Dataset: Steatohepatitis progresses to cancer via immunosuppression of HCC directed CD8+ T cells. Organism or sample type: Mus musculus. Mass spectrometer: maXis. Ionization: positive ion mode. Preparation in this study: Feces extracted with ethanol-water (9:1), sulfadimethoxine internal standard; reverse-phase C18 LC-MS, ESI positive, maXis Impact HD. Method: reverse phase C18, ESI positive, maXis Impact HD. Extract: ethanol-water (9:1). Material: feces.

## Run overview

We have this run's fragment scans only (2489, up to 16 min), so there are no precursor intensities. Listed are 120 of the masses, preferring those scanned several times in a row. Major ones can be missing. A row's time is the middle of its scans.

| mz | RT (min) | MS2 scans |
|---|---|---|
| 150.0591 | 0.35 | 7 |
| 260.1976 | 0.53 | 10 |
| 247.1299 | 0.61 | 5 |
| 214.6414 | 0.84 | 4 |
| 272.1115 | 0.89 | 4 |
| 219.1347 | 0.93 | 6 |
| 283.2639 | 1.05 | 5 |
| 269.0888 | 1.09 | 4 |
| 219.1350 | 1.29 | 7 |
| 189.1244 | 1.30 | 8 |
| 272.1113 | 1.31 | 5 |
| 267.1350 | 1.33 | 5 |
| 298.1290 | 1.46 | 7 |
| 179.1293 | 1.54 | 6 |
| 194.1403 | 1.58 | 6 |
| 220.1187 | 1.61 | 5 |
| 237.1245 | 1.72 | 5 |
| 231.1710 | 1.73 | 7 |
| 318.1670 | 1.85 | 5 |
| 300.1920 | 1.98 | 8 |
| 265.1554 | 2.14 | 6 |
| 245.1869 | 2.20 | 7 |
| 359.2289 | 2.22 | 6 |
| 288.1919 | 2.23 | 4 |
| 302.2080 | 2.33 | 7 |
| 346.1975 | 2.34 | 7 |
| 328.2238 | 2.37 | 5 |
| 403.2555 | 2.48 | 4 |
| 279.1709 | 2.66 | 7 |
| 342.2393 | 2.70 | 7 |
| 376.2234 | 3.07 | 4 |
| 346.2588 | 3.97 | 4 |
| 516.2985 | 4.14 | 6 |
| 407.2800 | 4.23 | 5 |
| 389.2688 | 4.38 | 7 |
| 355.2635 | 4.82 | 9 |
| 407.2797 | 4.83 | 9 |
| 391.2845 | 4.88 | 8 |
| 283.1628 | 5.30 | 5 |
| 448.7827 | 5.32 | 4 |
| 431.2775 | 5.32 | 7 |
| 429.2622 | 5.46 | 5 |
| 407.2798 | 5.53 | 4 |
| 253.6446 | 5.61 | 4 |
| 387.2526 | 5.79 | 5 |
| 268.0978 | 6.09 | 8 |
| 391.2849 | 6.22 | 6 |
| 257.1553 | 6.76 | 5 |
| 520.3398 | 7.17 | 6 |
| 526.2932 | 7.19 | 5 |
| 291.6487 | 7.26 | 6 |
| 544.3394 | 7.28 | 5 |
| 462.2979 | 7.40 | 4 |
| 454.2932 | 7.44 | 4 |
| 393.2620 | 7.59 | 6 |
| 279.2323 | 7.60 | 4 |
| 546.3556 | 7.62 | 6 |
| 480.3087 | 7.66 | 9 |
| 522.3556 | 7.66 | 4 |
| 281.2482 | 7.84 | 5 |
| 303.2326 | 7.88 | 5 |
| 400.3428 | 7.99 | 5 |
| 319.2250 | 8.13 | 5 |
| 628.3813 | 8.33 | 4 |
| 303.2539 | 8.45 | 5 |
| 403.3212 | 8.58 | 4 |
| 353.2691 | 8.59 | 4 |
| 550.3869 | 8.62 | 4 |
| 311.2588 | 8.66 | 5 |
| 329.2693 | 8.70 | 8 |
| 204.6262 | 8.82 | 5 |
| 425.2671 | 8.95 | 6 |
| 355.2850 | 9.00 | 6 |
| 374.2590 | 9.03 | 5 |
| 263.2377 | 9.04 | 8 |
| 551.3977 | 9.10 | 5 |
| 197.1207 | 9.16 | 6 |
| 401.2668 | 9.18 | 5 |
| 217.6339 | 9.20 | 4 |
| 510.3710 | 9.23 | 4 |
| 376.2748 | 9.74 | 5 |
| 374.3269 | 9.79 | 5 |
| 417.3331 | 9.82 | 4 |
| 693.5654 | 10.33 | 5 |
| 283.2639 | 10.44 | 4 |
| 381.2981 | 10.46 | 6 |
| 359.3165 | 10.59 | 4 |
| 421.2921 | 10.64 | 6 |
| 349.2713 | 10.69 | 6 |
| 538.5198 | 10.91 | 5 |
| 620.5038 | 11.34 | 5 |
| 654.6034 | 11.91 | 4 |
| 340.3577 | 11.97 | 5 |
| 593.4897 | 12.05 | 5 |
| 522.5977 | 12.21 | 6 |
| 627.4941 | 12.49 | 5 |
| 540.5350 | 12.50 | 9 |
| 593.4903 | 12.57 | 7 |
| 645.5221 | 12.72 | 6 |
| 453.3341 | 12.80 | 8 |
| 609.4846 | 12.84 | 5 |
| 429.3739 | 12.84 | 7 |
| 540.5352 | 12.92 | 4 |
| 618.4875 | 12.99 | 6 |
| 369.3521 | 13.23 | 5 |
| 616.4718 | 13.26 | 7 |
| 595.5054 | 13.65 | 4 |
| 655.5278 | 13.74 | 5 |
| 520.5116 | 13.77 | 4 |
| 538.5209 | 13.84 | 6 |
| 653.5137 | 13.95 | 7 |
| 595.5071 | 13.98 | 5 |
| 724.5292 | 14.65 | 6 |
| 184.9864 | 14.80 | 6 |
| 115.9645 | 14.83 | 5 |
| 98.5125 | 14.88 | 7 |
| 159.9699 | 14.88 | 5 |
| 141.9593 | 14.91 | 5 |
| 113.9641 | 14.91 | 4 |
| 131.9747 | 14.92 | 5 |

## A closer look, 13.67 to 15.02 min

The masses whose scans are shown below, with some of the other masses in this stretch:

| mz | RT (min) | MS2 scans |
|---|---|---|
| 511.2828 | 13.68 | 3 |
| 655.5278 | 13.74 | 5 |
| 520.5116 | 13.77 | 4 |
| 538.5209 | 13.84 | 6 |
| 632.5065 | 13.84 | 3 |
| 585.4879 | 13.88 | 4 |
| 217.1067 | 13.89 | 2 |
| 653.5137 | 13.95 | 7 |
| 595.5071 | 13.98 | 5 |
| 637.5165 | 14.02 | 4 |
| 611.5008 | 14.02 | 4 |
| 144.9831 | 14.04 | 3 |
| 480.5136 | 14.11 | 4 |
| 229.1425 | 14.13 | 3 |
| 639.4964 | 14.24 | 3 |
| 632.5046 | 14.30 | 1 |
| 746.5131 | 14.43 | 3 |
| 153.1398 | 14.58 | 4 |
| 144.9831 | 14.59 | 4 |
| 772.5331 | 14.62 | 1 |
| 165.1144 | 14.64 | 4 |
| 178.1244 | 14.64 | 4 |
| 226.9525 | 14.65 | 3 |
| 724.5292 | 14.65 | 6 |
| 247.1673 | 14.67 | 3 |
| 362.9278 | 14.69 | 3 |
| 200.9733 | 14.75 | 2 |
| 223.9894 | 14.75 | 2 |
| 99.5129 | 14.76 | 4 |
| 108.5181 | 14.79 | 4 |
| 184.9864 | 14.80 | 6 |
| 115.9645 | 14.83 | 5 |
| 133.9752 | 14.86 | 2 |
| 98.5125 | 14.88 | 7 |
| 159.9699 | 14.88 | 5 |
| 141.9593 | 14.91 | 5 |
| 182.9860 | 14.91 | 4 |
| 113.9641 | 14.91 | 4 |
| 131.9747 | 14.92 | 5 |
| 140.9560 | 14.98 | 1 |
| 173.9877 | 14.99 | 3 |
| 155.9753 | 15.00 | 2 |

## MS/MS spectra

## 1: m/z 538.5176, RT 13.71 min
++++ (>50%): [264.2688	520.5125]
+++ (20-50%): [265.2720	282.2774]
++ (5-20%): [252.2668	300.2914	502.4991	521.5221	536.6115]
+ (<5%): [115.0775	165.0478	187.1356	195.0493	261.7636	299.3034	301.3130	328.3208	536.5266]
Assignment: Cer 18:1;O2/16:0, C34H67NO3, [M+H]+; ceramide by its class-specific fragments.
Annotated peaks:
520.5125 = C34H66NO2+ (H2O lost)
502.4991 = C34H64NO+ (2 H2O lost)
328.3208 = C20H42NO2+
301.3130 = C19H41O2+
300.2914 = C18H38NO2+
264.2688 = C18H34N+

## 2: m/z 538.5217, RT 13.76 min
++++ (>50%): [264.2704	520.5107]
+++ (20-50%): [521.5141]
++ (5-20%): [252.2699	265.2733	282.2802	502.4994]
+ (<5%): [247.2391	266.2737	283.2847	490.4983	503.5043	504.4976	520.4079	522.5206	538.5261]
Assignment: Cer 18:1;O2/16:0, C34H67NO3, [M+H]+; ceramide by its class-specific fragments.
Annotated peaks:
538.5261 = precursor
520.5107 = C34H66NO2+ (H2O lost)
502.4994 = C34H64NO+ (2 H2O lost)
282.2802 = C18H36NO+
264.2704 = C18H34N+
252.2699 = C17H34N+

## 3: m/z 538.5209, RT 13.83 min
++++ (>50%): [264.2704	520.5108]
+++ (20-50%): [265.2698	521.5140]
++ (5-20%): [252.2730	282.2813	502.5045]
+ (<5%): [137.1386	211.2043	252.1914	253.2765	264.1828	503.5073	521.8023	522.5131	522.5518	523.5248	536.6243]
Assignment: Level 3: Cer 18:1;O2/16:0 | C34H67NO3 | [M+H]+.
Annotated peaks:
520.5108 = C34H66NO2+ (H2O lost)
282.2813 = C18H36NO+
264.2704 = C18H34N+

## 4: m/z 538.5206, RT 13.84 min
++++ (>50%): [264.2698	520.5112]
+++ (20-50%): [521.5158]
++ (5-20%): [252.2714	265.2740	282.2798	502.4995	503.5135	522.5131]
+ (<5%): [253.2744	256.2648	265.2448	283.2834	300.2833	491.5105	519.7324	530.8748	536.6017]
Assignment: Level 3: Cer 18:1;O2/16:0 | C34H67NO3 | [M+H]+.
Annotated peaks:
520.5112 = C34H66NO2+ (H2O lost)
502.4995 = C34H64NO+ (2 H2O lost)
282.2798 = C18H36NO+
264.2698 = C18H34N+
252.2714 = C17H34N+

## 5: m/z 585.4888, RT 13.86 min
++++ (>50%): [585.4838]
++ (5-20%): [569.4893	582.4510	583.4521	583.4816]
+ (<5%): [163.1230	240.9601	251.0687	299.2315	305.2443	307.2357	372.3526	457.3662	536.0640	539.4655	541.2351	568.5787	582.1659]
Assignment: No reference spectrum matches. Formula: undetermined.

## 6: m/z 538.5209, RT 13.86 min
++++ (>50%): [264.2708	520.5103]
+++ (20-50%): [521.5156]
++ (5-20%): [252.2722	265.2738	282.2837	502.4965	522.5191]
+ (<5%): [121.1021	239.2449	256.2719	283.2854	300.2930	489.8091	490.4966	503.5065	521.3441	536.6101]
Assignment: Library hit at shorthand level: Cer 18:1;O2/16:0 | C34H67NO3 | [M+H]+. Belongs to ceramide.
Annotated peaks:
520.5103 = C34H66NO2+ (H2O lost)
502.4965 = C34H64NO+ (2 H2O lost)
490.4966 = C33H64NO+ (CH4O2 lost)
264.2708 = C18H34N+

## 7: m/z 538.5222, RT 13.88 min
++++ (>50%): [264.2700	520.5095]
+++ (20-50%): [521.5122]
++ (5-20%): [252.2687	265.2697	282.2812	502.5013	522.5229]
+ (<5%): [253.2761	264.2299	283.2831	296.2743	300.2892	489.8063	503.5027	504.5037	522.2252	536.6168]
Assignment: The fragments point to ceramide: Cer 18:1;O2/16:0, C34H67NO3, [M+H]+. Double-bond positions are not determined.
Annotated peaks:
520.5095 = C34H66NO2+ (H2O lost)
502.5013 = C34H64NO+ (2 H2O lost)
282.2812 = C18H36NO+
264.2700 = C18H34N+
252.2687 = C17H34N+

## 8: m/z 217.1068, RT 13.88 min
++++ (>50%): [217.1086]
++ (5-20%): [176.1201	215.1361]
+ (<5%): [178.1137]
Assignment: Likely inorganic or metal-containing ion. A better scan would help confirm this.

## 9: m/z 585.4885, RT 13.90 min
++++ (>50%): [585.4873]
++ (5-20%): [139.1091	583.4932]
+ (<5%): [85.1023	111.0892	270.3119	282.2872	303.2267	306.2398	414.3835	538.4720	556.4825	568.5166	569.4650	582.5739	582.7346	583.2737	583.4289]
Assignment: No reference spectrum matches. Formula: undetermined. Fragments with one fitting formula: 85.1023 C6H13+.

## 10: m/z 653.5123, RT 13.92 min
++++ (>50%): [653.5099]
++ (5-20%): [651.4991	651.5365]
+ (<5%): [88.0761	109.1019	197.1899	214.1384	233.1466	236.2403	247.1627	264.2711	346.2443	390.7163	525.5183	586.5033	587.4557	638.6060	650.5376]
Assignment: Ion formula probably C40H70NaO5+. Another ion of the same compound would help confirm this.

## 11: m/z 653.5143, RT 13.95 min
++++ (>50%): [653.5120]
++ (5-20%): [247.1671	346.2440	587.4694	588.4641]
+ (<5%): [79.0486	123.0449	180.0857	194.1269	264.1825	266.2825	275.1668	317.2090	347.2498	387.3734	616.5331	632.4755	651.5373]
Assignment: Ion formula probably C40H70NaO5+. Another ion of the same compound would help confirm this.

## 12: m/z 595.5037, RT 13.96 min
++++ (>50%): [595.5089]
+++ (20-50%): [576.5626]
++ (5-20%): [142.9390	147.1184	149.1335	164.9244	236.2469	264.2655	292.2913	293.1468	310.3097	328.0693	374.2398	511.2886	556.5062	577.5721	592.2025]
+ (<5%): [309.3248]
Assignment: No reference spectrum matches. Formula: undetermined. Fragments with one fitting formula: 149.1335 C11H17+, 147.1184 C11H15+.

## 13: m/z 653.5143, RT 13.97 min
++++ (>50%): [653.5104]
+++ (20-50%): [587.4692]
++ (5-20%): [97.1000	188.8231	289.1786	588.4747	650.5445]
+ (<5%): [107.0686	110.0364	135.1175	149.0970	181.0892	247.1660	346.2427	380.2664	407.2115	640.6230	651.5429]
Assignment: Ion formula probably C40H70NaO5+. Another ion of the same compound would help confirm this.
Annotated peaks:
653.5104 = precursor
247.1660 = C14H24NaO2+
149.0970 = C10H13O+
135.1175 = C10H15+

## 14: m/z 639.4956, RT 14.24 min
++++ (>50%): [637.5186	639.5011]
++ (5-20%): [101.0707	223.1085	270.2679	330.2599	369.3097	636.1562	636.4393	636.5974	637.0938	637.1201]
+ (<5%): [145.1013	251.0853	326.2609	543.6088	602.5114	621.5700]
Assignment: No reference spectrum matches. Formula: undetermined. Fragments with one fitting formula: 145.1013 C11H13+, 101.0707 C4H9N2O+.

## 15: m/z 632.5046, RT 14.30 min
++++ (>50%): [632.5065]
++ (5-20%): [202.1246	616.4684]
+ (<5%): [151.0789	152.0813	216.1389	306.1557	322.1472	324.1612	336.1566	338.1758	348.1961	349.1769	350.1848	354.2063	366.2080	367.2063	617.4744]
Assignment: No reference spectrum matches. Ranked ion formulas (unconfirmed): C35H71NO6P+ 0.24.

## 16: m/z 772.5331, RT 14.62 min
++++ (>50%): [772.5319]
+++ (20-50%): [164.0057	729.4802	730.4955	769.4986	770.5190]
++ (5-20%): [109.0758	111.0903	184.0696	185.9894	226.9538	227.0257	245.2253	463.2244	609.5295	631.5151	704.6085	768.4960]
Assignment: Ion formula probably C43H76NNaO7P+. Another ion of the same compound would help confirm this.

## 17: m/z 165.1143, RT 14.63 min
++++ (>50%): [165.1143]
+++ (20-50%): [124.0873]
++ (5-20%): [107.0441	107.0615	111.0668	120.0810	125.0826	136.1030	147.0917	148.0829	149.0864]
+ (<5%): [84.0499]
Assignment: Composition C8H13N4+; not identified further.
Annotated peaks:
165.1143 = precursor
125.0826 = C5H9N4+ (C3H4 lost)
124.0873 = C6H10N3+ (C2H3N lost)
111.0668 = C4H7N4+ (C4H6 lost)
107.0615 = C6H7N2+ (C2H6N2 lost)

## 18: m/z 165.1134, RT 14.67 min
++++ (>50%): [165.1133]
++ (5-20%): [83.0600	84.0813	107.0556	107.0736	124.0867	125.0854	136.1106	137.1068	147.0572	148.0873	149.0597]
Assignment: Composition C8H13N4+; not identified further.
Annotated peaks:
165.1133 = precursor
148.0873 = C8H10N3+ (NH3 lost)
124.0867 = C6H10N3+ (C2H3N lost)
84.0813 = C5H10N+ (C3H3N3 lost)
83.0600 = C4H7N2+ (C4H6N2 lost)

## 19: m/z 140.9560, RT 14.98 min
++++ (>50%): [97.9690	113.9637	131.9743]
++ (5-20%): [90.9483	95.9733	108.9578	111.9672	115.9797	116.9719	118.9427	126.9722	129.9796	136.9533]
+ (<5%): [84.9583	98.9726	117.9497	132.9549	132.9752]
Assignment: Likely inorganic or metal-containing ion.

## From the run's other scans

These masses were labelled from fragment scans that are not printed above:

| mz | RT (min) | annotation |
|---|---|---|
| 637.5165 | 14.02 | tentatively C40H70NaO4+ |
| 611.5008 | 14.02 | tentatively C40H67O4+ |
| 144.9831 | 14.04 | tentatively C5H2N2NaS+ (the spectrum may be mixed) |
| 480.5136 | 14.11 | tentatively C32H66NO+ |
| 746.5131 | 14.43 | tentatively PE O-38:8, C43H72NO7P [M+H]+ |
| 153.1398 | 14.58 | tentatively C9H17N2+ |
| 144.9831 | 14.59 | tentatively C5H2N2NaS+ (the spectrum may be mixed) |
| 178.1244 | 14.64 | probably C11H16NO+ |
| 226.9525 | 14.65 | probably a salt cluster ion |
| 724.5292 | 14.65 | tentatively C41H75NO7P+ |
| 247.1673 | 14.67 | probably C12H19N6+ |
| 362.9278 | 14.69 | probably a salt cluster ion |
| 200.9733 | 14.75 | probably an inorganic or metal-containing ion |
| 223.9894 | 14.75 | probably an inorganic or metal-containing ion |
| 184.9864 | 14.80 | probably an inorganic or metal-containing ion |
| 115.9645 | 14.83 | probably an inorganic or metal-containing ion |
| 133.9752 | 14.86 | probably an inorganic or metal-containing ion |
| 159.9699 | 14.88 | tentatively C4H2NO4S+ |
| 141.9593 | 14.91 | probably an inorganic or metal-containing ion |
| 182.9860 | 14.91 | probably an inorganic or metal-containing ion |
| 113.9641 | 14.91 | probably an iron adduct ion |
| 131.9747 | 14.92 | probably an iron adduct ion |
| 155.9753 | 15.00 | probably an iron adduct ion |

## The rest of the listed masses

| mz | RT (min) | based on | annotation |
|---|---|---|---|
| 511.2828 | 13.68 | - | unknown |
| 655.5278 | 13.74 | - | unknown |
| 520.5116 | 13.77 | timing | probably [M+H-H2O]+ of the molecule that gives 538.5209 (Cer 18:1;O2/16:0) |
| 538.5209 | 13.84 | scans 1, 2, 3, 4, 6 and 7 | Cer 18:1;O2/16:0, C34H67NO3 [M+H]+ |
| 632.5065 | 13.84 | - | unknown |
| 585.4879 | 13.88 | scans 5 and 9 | unknown |
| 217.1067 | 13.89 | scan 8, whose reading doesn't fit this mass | unknown |
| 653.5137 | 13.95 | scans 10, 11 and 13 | tentatively C40H70NaO5+ |
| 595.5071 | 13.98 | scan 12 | unknown |
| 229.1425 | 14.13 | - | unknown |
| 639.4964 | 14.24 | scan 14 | unknown |
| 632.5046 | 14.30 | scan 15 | unknown |
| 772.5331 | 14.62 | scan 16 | tentatively C43H76NNaO7P+ |
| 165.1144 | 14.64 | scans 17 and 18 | C8H13N4+ |
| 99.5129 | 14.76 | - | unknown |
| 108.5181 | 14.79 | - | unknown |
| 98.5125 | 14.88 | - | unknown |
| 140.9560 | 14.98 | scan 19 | probably an inorganic or metal-containing ion |
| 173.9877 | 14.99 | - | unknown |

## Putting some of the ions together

- At 13.84 min, 2 masses probably come from one molecule, Cer 18:1;O2/16:0 (C34H67NO3): 538.5209 [M+H]+ and 520.5116 [M+H-H2O]+.